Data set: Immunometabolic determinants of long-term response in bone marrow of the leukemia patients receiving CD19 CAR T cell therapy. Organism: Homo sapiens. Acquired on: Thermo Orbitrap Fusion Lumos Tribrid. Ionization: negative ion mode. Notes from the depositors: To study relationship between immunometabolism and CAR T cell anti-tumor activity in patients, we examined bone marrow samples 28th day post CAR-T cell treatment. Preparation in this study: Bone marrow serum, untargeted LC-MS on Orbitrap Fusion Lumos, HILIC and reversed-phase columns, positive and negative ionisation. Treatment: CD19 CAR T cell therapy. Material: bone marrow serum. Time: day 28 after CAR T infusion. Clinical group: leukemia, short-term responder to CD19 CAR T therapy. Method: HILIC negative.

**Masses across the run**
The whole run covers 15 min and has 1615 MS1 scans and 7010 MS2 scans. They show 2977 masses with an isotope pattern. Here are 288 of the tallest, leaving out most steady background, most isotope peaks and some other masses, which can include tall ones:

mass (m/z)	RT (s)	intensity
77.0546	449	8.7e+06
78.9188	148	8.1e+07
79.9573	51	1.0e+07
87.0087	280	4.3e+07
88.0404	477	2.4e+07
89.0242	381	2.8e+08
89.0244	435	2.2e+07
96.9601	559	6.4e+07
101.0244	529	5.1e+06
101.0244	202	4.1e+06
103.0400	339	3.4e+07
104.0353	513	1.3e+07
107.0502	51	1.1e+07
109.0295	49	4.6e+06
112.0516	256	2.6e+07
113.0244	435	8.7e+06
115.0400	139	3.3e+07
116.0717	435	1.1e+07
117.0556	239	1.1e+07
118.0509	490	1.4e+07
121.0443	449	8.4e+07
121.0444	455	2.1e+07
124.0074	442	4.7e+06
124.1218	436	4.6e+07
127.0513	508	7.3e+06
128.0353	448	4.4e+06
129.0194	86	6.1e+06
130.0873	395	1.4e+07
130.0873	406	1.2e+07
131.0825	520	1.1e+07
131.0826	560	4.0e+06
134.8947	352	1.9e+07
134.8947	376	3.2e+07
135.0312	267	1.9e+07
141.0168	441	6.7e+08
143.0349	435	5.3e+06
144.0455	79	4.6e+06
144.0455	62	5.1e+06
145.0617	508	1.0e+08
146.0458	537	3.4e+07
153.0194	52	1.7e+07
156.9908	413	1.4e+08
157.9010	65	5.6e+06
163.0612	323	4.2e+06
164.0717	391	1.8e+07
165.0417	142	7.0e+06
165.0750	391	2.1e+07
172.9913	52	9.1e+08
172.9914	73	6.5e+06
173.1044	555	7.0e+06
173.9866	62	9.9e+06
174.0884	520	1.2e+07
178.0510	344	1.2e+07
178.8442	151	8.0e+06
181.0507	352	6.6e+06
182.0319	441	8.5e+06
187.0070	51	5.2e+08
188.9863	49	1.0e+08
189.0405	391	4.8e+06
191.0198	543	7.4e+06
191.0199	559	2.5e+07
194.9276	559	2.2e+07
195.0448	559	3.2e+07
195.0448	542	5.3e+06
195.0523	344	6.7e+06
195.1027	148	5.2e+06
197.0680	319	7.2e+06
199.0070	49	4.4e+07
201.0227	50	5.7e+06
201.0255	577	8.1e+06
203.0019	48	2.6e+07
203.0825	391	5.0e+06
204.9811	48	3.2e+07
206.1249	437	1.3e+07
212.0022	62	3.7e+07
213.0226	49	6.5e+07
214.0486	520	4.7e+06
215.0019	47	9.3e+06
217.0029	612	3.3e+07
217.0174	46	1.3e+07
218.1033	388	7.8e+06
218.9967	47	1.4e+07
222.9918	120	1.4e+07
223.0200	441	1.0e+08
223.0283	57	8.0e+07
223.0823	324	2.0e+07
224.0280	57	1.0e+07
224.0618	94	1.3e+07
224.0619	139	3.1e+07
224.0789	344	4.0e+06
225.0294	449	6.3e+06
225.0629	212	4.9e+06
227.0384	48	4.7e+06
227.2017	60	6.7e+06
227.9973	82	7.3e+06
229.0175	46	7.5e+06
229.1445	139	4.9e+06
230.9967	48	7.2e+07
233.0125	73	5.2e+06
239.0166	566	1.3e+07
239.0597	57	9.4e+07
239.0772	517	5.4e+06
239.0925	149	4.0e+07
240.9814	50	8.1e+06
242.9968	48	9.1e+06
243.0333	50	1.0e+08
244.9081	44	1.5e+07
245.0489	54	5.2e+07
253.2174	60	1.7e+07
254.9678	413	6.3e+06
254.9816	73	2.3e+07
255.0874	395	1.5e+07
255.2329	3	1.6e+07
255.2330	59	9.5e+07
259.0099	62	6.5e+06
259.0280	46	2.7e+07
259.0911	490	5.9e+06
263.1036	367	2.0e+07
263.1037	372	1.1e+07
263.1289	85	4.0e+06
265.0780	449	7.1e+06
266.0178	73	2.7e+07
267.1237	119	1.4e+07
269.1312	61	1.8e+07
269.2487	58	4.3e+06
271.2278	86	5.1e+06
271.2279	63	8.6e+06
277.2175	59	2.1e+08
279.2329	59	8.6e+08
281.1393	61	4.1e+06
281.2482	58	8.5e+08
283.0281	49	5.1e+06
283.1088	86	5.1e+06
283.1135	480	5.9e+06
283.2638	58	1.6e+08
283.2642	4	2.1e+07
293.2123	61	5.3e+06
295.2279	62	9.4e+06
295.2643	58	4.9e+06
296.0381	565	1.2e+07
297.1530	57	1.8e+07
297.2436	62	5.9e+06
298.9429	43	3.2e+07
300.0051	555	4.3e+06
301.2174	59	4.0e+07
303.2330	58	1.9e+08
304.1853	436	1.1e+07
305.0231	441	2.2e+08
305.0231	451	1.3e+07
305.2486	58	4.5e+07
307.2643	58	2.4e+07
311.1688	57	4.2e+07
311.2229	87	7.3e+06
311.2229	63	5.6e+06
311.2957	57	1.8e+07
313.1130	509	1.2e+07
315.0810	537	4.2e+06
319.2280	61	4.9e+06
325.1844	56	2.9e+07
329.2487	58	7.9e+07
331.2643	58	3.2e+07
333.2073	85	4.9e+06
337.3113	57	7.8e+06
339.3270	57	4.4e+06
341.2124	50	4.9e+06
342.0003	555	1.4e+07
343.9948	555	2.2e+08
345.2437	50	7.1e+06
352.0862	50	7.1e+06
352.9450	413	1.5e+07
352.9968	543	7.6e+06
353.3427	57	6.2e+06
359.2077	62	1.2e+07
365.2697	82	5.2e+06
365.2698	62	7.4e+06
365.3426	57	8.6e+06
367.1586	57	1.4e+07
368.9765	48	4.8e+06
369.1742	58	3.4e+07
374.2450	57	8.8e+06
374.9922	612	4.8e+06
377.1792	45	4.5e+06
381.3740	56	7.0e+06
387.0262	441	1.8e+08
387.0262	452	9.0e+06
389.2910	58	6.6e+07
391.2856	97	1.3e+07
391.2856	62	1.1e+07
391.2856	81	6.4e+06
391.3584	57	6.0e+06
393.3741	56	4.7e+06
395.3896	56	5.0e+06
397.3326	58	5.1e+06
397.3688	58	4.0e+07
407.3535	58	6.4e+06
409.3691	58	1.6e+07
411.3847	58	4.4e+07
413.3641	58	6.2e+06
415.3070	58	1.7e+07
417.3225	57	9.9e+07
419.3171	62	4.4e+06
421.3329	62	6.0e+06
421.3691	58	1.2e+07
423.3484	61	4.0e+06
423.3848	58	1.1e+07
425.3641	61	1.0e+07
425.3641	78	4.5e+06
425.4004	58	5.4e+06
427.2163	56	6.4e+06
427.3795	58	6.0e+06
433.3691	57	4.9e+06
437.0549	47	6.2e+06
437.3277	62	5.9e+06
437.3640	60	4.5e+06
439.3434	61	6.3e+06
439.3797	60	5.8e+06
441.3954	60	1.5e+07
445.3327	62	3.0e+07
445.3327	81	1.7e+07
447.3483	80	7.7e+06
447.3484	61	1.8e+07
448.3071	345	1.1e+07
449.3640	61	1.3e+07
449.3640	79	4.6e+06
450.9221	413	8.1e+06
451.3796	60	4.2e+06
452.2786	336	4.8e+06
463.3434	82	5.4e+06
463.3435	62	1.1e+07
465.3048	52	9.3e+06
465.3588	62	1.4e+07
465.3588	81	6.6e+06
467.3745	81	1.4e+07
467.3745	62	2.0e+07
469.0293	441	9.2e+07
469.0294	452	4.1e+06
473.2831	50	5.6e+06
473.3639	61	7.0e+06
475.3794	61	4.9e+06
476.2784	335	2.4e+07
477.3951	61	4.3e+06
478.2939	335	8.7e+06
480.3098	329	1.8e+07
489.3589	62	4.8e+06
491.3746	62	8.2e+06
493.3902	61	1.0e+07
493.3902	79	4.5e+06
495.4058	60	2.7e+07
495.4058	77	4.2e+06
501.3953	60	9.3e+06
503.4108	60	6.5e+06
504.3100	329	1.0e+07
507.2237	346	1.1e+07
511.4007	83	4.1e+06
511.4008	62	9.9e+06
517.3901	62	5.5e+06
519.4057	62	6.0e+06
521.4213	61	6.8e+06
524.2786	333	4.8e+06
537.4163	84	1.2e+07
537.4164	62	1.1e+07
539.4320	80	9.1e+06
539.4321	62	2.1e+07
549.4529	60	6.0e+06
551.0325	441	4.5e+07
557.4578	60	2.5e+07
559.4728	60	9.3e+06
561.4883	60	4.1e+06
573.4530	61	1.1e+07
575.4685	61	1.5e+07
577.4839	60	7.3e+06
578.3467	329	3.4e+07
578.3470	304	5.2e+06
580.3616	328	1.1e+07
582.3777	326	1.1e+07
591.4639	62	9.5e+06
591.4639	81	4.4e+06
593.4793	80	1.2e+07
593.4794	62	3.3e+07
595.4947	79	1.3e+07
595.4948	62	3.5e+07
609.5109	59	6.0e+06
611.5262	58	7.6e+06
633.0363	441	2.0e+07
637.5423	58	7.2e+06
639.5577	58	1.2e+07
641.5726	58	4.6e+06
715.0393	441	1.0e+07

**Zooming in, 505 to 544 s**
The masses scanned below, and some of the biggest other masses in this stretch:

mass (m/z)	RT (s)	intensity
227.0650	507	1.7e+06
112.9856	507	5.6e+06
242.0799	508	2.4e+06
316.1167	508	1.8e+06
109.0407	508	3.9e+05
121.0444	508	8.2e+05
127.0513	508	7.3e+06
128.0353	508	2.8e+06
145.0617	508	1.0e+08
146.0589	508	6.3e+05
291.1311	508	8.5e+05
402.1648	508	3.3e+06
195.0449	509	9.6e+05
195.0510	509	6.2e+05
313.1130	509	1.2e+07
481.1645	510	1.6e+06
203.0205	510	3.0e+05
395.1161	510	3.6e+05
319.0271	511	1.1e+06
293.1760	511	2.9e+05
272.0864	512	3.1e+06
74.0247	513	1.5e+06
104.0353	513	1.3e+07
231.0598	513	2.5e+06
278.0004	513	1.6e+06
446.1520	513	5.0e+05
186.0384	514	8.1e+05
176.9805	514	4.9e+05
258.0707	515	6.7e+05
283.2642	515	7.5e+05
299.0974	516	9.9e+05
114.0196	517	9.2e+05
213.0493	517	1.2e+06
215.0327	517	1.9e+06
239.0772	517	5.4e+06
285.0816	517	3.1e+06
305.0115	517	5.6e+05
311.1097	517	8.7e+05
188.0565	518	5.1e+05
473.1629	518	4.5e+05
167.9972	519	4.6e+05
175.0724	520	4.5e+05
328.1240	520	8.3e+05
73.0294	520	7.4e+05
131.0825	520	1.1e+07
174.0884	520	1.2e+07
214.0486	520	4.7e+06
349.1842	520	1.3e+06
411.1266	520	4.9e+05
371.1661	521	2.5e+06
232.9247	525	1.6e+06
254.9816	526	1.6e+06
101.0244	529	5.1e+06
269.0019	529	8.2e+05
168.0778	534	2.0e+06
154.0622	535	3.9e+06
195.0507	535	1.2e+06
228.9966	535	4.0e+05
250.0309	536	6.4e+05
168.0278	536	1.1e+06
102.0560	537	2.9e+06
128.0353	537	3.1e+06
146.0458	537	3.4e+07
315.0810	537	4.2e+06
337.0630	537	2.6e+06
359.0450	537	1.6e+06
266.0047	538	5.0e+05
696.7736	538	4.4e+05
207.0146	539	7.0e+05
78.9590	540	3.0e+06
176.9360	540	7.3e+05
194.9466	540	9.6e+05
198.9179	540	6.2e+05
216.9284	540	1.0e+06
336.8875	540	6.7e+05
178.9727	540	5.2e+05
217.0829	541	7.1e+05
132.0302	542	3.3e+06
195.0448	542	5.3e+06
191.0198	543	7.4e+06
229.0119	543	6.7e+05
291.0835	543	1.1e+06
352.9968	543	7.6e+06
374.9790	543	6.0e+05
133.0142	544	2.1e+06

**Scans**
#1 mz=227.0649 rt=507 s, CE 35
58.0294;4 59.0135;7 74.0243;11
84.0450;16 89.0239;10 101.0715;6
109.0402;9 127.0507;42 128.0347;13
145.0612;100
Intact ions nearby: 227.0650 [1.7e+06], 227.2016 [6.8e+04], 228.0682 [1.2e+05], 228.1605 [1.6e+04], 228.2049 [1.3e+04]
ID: Fragments with one fitting formula: 145.0612 C5H9N2O3-, 128.0347 C5H6NO3-, 127.0507 C5H7N2O2-, 109.0402 C5H5N2O-, 101.0715 C4H9N2O-, 89.0239 C3H5O3-, 84.0450 C4H6NO-, 74.0243 C2H4NO2-, 59.0135 C2H3O2-.

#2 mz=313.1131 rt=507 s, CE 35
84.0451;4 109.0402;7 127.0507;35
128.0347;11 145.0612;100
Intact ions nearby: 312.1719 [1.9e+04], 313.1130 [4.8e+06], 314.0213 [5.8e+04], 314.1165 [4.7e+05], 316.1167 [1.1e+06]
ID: The ion is C10H18N4NaO6-. This ion alone may not settle the call. Estimated probability 0.96.
Peak formulas, by exact mass: m/z 109.0402 C5H5N2O-; m/z 127.0507 C5H7N2O2-; m/z 128.0347 C5H6NO3-; m/z 145.0612 C5H9N2O3-

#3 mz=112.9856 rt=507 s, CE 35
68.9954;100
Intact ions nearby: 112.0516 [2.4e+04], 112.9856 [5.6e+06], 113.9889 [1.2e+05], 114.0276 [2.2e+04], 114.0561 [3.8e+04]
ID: [M-H]- of C2HF3O2, probably Trifluoroacetic acid, O=C(O)C(F)(F)F. Estimated probability 0.78. Likely class: Carboxylic acids and derivatives. This scan alone may not settle the call.
Peak formulas, by exact mass: m/z 68.9954 CF3-
Candidates for C2HF3O2 [M-H]-, with the chance of each: Trifluoroacetic acid, O=C(O)C(F)(F)F (0.78); other (0.22)

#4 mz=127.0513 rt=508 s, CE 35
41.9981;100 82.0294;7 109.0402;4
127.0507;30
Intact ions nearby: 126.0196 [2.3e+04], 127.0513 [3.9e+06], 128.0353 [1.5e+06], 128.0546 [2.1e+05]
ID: Elutes with scan 2, whose fragments include this mass, so it may be a piece formed before the scan. Going by this scan only: The ion is C5H7N2O2-. Estimated probability 0.99.
Peak formulas, by exact mass: m/z 41.9981 CNO-; m/z 82.0294 C4H4NO-; m/z 127.0507 C5H7N2O2- precursor

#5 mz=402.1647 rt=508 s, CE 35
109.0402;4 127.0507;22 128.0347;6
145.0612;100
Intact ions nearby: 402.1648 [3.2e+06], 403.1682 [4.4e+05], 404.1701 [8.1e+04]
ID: Fragments with one fitting formula: 145.0612 C5H9N2O3-, 128.0347 C5H6NO3-, 127.0507 C5H7N2O2-.

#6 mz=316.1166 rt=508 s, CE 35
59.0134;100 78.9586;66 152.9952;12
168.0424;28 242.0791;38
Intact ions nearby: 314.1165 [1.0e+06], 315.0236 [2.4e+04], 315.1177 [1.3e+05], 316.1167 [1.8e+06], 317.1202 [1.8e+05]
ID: The ion is C10H23NO8P-. Estimated probability 1.00. Likely class: Glycerophospholipids.
Peak formulas, by exact mass: m/z 59.0134 C2H3O2-; m/z 78.9586 O3P-; m/z 152.9952 C3H6O5P-; m/z 168.0424 C4H11NO4P-; m/z 242.0791 C7H17NO6P-

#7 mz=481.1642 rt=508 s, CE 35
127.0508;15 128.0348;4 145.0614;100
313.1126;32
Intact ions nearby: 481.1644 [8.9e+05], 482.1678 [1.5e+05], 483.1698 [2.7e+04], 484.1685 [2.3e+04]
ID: Probably not a sample metabolite as such: magnesium adduct ion, MgC15H29N4O12-. Estimated probability 0.55.

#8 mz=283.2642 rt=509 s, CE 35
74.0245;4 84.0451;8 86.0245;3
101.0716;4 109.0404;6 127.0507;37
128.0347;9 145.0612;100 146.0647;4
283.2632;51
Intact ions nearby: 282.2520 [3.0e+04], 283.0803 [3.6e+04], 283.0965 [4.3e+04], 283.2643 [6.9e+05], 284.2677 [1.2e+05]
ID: Ion C18H35O2-, likely [M-H]- of C18H36O2; structure open. Much of the strong signal is not assigned to this ion.

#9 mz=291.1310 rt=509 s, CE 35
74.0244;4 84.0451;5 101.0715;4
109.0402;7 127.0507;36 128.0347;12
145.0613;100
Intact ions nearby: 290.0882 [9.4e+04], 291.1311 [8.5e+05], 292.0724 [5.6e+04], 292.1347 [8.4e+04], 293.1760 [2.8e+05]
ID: The ion is C10H19N4O6-. Estimated probability 1.00. Likely class: Carboxylic acids and derivatives.
Peak formulas, by exact mass: m/z 84.0451 C4H6NO-; m/z 109.0402 C5H5N2O-; m/z 127.0507 C5H7N2O2-; m/z 128.0347 C5H6NO3-; m/z 145.0613 C5H9N2O3-

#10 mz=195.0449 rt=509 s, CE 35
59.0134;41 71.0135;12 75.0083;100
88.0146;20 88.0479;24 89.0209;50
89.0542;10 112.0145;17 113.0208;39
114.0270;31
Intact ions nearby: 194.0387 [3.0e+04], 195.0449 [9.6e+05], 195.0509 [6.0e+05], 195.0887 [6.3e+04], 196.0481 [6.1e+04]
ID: Fragments with one fitting formula: 75.0083 C2H3O3-, 71.0135 C3H3O2-, 59.0134 C2H3O2-.

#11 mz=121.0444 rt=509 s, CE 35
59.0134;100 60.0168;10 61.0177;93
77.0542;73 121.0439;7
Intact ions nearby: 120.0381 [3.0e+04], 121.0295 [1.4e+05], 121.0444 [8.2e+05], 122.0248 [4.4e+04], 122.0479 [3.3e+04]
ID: Losses from the precursor: CO2 to 77.0542.

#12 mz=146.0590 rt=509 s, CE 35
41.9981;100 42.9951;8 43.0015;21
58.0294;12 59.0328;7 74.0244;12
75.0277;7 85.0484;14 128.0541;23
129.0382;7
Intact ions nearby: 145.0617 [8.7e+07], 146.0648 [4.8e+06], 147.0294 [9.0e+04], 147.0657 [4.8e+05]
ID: Fragments with one fitting formula: 58.0294 C2H4NO-. The spectrum may be mixed.

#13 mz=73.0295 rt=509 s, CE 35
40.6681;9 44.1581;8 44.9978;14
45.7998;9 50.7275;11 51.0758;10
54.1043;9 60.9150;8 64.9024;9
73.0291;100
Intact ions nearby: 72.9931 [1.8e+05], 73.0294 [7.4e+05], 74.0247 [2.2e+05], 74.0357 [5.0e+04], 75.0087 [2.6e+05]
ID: The ion is C3H5O2-. Possibly formed in the source.

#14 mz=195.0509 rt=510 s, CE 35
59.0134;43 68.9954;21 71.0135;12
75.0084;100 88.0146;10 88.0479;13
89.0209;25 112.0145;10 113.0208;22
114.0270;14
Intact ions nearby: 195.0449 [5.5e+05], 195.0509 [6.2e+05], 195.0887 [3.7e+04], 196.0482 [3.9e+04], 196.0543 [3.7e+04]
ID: Tentatively Gluconic acid, O=C(O)C(O)C(O)C(O)C(O)CO or a related isomer (C6H12O7, [M-H]-). Estimated probability 0.54. The spectrum may be mixed.
Peak formulas, by exact mass: m/z 59.0134 C2H3O2-; m/z 71.0135 C3H3O2-; m/z 75.0084 C2H3O3-
Candidates for C6H12O7 [M-H]-, with the chance of each: Gluconic acid, O=C(O)C(O)C(O)C(O)C(O)CO (0.36); 1-(dioxiran-3-yl)pentane-1,2,3,4,5-pentol, OCC(O)C(O)C(O)C(O)C1OO1 (0.07); other (0.57)

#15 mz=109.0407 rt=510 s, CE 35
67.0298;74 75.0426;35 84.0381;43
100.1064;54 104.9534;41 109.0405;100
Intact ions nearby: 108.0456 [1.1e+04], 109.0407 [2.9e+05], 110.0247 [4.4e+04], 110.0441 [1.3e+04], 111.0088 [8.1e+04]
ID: Ion C5H5N2O-, likely [M-H]- of C5H6N2O; structure open.

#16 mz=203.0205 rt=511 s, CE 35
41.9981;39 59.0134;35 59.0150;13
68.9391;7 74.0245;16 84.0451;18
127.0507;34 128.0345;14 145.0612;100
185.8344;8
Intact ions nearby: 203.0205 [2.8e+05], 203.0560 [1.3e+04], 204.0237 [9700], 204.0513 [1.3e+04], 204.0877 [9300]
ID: Fragments with one fitting formula: 128.0345 C5H6NO3-, 127.0507 C5H7N2O2-, 84.0451 C4H6NO-, 74.0245 C2H4NO2-, 59.0134 C2H3O2-. Often a marker: 74.0245 (glycinate); isomers are possible.

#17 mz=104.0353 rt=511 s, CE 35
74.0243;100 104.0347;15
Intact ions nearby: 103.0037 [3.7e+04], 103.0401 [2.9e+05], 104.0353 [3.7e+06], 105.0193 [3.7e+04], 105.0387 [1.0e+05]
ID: Best structure, with high confidence: SERINE, NC(CO)C(=O)O (C3H7NO3, [M-H]-). Estimated probability 0.91. Likely class: Carboxylic acids and derivatives.
Peak formulas, by exact mass: m/z 74.0243 C2H4NO2- glycinate; m/z 104.0347 C3H6NO3- precursor
Candidates for C3H7NO3 [M-H]-, with the chance of each: SERINE, NC(CO)C(=O)O (0.91); other (0.09)

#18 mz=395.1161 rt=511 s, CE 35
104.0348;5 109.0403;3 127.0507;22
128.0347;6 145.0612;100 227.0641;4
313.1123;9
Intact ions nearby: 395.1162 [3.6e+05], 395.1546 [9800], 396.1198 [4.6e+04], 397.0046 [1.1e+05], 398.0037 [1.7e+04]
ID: Fragments with one fitting formula: 145.0612 C5H9N2O3-, 128.0347 C5H6NO3-, 127.0507 C5H7N2O2-.

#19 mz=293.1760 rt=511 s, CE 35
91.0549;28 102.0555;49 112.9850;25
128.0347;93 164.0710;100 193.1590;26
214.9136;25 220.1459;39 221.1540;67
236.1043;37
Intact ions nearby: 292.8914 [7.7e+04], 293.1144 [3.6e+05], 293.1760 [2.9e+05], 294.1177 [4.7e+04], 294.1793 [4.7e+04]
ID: Ion C17H25O4-, likely [M-H]- of C17H26O4; structure open. Much of the strong signal is not assigned to this ion. The spectrum may be mixed.

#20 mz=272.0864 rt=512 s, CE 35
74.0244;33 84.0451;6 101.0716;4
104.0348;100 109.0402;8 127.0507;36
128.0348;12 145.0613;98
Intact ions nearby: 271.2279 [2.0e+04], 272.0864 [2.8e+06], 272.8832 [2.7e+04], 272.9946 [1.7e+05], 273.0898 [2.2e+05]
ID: Fragments with one fitting formula: 145.0613 C5H9N2O3-, 128.0348 C5H6NO3-, 127.0507 C5H7N2O2-, 109.0402 C5H5N2O-, 104.0348 C3H6NO3-, 84.0451 C4H6NO-, 74.0244 C2H4NO2-. Often a marker: 74.0244 (glycinate); isomers are possible.

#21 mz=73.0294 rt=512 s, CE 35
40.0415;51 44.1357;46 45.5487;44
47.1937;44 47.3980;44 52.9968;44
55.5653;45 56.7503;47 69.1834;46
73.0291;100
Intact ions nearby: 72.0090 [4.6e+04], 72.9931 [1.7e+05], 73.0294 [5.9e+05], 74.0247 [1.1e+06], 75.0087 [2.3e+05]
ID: Tentative composition C3H5O2-. Possibly formed in the source. Much of the strong signal is not assigned to this ion.

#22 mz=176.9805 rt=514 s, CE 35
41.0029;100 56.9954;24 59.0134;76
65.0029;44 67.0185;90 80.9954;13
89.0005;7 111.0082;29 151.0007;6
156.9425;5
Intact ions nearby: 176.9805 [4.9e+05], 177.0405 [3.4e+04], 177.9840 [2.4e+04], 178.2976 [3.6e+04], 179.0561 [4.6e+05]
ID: Fragments with one fitting formula: 41.0029 C2HO-.

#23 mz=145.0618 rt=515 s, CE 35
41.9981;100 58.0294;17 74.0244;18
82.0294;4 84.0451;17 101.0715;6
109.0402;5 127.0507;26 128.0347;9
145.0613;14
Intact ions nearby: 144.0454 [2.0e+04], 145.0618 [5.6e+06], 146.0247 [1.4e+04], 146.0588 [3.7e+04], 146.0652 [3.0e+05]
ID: Glutamine, C5H10N2O3, [M-H]-, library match (level 2). SMILES N=C(O)CCC(N)C(=O)O. Compound class: Organic acids and derivatives / Carboxylic acids and derivatives.
Peak formulas, by exact mass: m/z 41.9981 CNO-; m/z 58.0294 C2H4NO-; m/z 74.0244 C2H4NO2- glycinate; m/z 82.0294 C4H4NO-; m/z 84.0451 C4H6NO-; m/z 101.0715 C4H9N2O-; m/z 109.0402 C5H5N2O-; m/z 127.0507 C5H7N2O2-; m/z 128.0347 C5H6NO3-; m/z 145.0613 C5H9N2O3- precursor

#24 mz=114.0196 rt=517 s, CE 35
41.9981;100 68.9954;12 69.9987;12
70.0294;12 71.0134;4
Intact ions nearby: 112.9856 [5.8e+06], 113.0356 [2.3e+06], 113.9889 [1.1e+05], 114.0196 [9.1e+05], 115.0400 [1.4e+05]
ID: The ion is C4H4NO3-. Estimated probability 0.99.
Peak formulas, by exact mass: m/z 41.9981 CNO-; m/z 70.0294 C3H4NO-

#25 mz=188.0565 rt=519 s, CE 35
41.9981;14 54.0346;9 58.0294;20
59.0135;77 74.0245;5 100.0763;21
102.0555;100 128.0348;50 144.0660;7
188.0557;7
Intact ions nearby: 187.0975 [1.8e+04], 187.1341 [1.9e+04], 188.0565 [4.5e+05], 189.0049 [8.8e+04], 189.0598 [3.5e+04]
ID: [M-H]-, C7H11NO5, CC(=O)NC(CCC(=O)O)C(=O)O, N-acetyl-dl-glutamic acid [level 2]. Compound class: Organic acids and derivatives / Carboxylic acids and derivatives.
Peak formulas, by exact mass: m/z 41.9981 CNO- cyanate; m/z 54.0346 C3H4N-; m/z 58.0294 C2H4NO-; m/z 59.0135 C2H3O2- acetate or sugar cross-ring ion; m/z 74.0245 C2H4NO2- glycinate; m/z 100.0763 C5H10NO-; m/z 102.0555 C4H8NO2-; m/z 128.0348 C5H6NO3- from *CC(NC(C)=O)C(=O)O; m/z 144.0660 C6H10NO3-; m/z 188.0557 C7H10NO5- precursor

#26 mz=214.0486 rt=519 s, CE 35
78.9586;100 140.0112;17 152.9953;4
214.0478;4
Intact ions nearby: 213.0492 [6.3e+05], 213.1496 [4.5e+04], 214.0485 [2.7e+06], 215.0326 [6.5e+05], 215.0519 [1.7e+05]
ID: The ion is C5H13NO6P-. Estimated probability 1.00. Likely class: Glycerophospholipids.
Peak formulas, by exact mass: m/z 78.9586 O3P-; m/z 140.0112 C2H7NO4P-; m/z 214.0478 C5H13NO6P- precursor

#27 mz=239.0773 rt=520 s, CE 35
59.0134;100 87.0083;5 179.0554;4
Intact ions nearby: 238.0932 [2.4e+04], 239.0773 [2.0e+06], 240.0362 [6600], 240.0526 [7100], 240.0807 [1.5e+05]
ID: The ion is C8H15O8-. Estimated probability 1.00. Likely class: Organooxygen compounds.
Peak formulas, by exact mass: m/z 59.0134 C2H3O2-; m/z 87.0083 C3H3O3-; m/z 179.0554 C6H11O6-

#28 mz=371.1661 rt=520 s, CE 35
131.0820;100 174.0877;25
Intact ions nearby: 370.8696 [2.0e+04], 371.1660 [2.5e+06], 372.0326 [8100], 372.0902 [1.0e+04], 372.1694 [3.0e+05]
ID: The ion is C12H24N6NaO6-. This ion alone may not settle the call. Estimated probability 0.98.
Peak formulas, by exact mass: m/z 131.0820 C5H11N2O2-; m/z 174.0877 C6H12N3O3-

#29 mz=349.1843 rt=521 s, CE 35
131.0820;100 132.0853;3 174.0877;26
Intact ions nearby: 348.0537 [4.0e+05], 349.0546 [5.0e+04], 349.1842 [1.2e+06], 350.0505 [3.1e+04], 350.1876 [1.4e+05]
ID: The ion is C12H25N6O6-. Estimated probability 1.00. Likely class: Carboxylic acids and derivatives.
Peak formulas, by exact mass: m/z 131.0820 C5H11N2O2-; m/z 174.0877 C6H12N3O3-

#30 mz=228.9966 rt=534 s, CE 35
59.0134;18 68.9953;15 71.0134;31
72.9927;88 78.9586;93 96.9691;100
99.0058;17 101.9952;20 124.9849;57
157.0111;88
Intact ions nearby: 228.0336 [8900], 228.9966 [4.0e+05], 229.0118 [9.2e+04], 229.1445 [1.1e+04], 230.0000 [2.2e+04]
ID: The ion is C6H6NaO8-. This ion alone may not settle the call. Estimated probability 0.98.
Peak formulas, by exact mass: m/z 59.0134 C2H3O2-; m/z 68.9953 CH2NaO2-; m/z 71.0134 C3H3O2-; m/z 72.9927 C2HO3-; m/z 99.0058 C2H4NaO3-; m/z 124.9849 C3H2NaO4-; m/z 157.0111 C4H6NaO5-

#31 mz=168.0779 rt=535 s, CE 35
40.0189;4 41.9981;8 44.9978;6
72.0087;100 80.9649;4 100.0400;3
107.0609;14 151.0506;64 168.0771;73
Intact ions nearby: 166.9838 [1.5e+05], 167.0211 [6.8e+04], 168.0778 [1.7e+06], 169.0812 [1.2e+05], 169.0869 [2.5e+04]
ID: The ion is C7H10N3O2-. Estimated probability 1.00. Likely class: Carboxylic acids and derivatives.
Peak formulas, by exact mass: m/z 41.9981 CNO-; m/z 44.9978 CHO2-; m/z 72.0087 C2H2NO2-; m/z 107.0609 C6H7N2-; m/z 151.0506 C7H7N2O2-; m/z 168.0771 C7H10N3O2- precursor

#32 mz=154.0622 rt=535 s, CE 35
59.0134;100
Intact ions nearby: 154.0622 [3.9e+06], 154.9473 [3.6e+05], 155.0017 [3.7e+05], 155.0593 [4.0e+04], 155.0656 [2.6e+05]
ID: The ion is C6H8N3O2-. Estimated probability 1.00.
Peak formulas, by exact mass: m/z 59.0134 C2H3O2-

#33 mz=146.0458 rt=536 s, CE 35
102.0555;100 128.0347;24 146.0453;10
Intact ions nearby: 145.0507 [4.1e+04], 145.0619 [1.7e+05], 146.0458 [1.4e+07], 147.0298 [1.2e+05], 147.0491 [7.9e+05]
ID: The ion is C5H8NO4-. Estimated probability 1.00. Likely class: Carboxylic acids and derivatives.
Peak formulas, by exact mass: m/z 102.0555 C4H8NO2-; m/z 128.0347 C5H6NO3-; m/z 146.0453 C5H8NO4- precursor

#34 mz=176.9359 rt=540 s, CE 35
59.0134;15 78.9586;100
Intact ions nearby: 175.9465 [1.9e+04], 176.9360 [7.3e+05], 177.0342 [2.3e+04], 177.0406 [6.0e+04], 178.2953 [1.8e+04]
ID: Losses from the precursor: H3PO4 to 78.9586.

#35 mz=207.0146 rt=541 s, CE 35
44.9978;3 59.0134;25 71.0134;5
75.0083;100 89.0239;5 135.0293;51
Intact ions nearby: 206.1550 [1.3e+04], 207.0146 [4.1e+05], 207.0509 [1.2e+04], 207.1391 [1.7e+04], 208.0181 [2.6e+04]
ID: Ion C6H7O8-, likely [M-H]- of C6H8O8; structure open. Estimated probability 0.98.
Peak formulas, by exact mass: m/z 59.0134 C2H3O2-; m/z 71.0134 C3H3O2-; m/z 75.0083 C2H3O3-; m/z 89.0239 C3H5O3-; m/z 135.0293 C4H7O5-
Candidates for C6H8O8 [M-H]-, with the chance of each: 3,4-dihydroxy-2-oxalooxybutanoic acid, O=C(O)C(=O)OC(C(=O)O)C(O)CO (0.37); 2,3-dihydroxy-4-oxalooxybutanoic acid, O=C(O)C(=O)OCC(O)C(O)C(=O)O (in silico) (0.07); 2,4-dihydroxy-3-oxalooxybutanoic acid, O=C(O)C(=O)OC(CO)C(O)C(=O)O (in silico) (0.03); other (0.53)

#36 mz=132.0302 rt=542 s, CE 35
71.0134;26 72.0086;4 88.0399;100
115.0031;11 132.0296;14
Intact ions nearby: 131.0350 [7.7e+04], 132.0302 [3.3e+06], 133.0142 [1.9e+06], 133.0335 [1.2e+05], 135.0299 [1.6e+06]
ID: Best structure, with high confidence: Aspartic acid, NC(CC(=O)O)C(=O)O (C4H7NO4, [M-H]-). Estimated probability 0.97. Likely class: Carboxylic acids and derivatives.
Peak formulas, by exact mass: m/z 71.0134 C3H3O2-; m/z 72.0086 C2H2NO2-; m/z 88.0399 C3H6NO2-; m/z 115.0031 C4H3O4-; m/z 132.0296 C4H6NO4- precursor
Candidates for C4H7NO4 [M-H]-, with the chance of each: Aspartic acid, NC(CC(=O)O)C(=O)O (0.97); other (0.03)

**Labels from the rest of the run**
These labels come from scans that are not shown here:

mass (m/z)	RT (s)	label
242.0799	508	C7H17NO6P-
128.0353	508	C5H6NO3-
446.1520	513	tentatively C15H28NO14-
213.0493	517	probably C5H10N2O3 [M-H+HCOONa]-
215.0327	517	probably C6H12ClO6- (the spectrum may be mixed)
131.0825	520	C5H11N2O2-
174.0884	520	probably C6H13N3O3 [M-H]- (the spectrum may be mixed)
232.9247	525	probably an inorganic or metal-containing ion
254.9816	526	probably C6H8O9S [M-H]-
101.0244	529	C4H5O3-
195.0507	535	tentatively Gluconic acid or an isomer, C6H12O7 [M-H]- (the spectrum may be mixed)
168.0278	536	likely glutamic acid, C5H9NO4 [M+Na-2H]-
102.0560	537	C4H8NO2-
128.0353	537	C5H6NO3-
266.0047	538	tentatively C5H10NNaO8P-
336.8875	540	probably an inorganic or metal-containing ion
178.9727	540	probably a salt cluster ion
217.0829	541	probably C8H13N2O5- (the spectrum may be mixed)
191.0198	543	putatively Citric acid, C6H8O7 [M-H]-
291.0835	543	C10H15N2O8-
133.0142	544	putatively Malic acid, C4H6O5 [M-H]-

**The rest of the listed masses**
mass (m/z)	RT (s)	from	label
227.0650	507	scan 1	unassigned
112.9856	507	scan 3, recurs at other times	likely Trifluoroacetic acid, C2HF3O2 [M-H]-, usually a lab contaminant (perhaps background, or a peak's tail)
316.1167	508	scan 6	C10H23NO8P-
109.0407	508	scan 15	probably C5H6N2O [M-H]-
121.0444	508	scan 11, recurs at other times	unassigned (perhaps background, or a peak's tail)
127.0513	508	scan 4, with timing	probably [M-H-H2O]- of the molecule that gives 145.0617 (putatively Glutamine)
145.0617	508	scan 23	putatively Glutamine, C5H10N2O3 [M-H]-
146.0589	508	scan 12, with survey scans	probably an isotope peak of 145.0617
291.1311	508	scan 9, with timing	probably [2M-H]- of the molecule that gives 145.0617 (putatively Glutamine)
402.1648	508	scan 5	unassigned
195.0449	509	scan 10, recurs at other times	unassigned (perhaps background, or a peak's tail)
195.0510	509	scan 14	tentatively Gluconic acid or an isomer, C6H12O7 [M-H]- (the spectrum may be mixed)
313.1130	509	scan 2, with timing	probably [2M+Na-2H]- of the molecule that gives 145.0617 (putatively Glutamine)
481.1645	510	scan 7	probably a magnesium adduct ion
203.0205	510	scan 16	unassigned
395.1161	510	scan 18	unassigned
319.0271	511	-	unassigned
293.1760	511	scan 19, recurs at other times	probably C17H26O4 [M-H]- (the spectrum may be mixed) (perhaps background, or a peak's tail)
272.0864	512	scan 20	unassigned
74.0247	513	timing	probably an in-source fragment of the molecule that gives 104.0353 (SERINE)
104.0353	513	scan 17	SERINE, C3H7NO3 [M-H]-
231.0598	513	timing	probably [2M+Na-2H]- of the molecule that gives 104.0353 (SERINE)
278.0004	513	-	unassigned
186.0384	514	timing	probably [M-H+CH3COONa]- of the molecule that gives 104.0353 (SERINE)
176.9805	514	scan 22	unassigned
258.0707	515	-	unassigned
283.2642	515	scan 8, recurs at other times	probably C18H36O2 [M-H]- (the spectrum may be mixed) (perhaps background, or a peak's tail)
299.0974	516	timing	probably [M+CH3COO]- of the molecule that gives 239.0772 (C8H16O8)
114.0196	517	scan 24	C4H4NO3-
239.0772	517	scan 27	C8H15O8-, which with 285.0816 and 299.0974 fits [M-H]- of C8H16O8
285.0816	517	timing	probably [M+HCOO]- of the molecule that gives 239.0772 (C8H16O8)
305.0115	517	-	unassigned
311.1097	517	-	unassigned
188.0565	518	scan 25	putatively N-acetyl-dl-glutamic acid, C7H11NO5 [M-H]-
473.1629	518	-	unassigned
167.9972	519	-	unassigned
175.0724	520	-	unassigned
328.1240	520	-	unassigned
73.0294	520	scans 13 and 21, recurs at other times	probably C3H5O2- (perhaps background, or a peak's tail)
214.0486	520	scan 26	C5H13NO6P-
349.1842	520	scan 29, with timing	probably [2M-H]- of the molecule that gives 174.0884 (C6H13N3O3)
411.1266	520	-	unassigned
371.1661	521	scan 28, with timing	probably [2M+Na-2H]- of the molecule that gives 174.0884 (C6H13N3O3)
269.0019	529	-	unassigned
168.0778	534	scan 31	C7H10N3O2-
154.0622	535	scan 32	C6H8N3O2-
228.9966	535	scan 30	probably C6H6NaO8-
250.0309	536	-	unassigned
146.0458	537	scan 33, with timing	probably [M-H]- of the molecule that gives 168.0278 (likely glutamic acid)
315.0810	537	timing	probably [2M+Na-2H]- of the molecule that gives 168.0278 (likely glutamic acid)
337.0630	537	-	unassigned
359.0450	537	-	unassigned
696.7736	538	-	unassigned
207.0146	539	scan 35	probably C6H8O8 [M-H]-
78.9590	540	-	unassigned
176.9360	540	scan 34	unassigned
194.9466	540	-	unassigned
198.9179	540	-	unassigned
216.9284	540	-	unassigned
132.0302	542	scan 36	Aspartic acid, C4H7NO4 [M-H]-
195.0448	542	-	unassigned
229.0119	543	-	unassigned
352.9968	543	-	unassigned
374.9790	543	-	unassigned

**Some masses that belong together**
- At 508 s, 4 masses probably come from one molecule, putatively Glutamine (C5H10N2O3): 145.0617 [M-H]-, 127.0513 [M-H-H2O]-, 291.1311 [2M-H]- and 313.1130 [2M+Na-2H]-.
- At 513 s, 4 masses probably come from one molecule, SERINE (C3H7NO3): 104.0353 [M-H]-, 186.0384 [M-H+CH3COONa]-, 231.0598 [2M+Na-2H]- and 74.0247 fragment.
- At 517 s, 3 masses probably come from one molecule, C8H16O8: 239.0772 [M-H]-, 285.0816 [M+HCOO]- and 299.0974 [M+CH3COO]-.
- At 520 s, 3 masses probably come from one molecule, C6H13N3O3: 174.0884 [M-H]-, 349.1842 [2M-H]- and 371.1661 [2M+Na-2H]-.
- At 536 s, 3 masses probably come from one molecule, likely glutamic acid (C5H9NO4): 168.0278 [M+Na-2H]-, 146.0458 [M-H]- and 315.0810 [2M+Na-2H]-.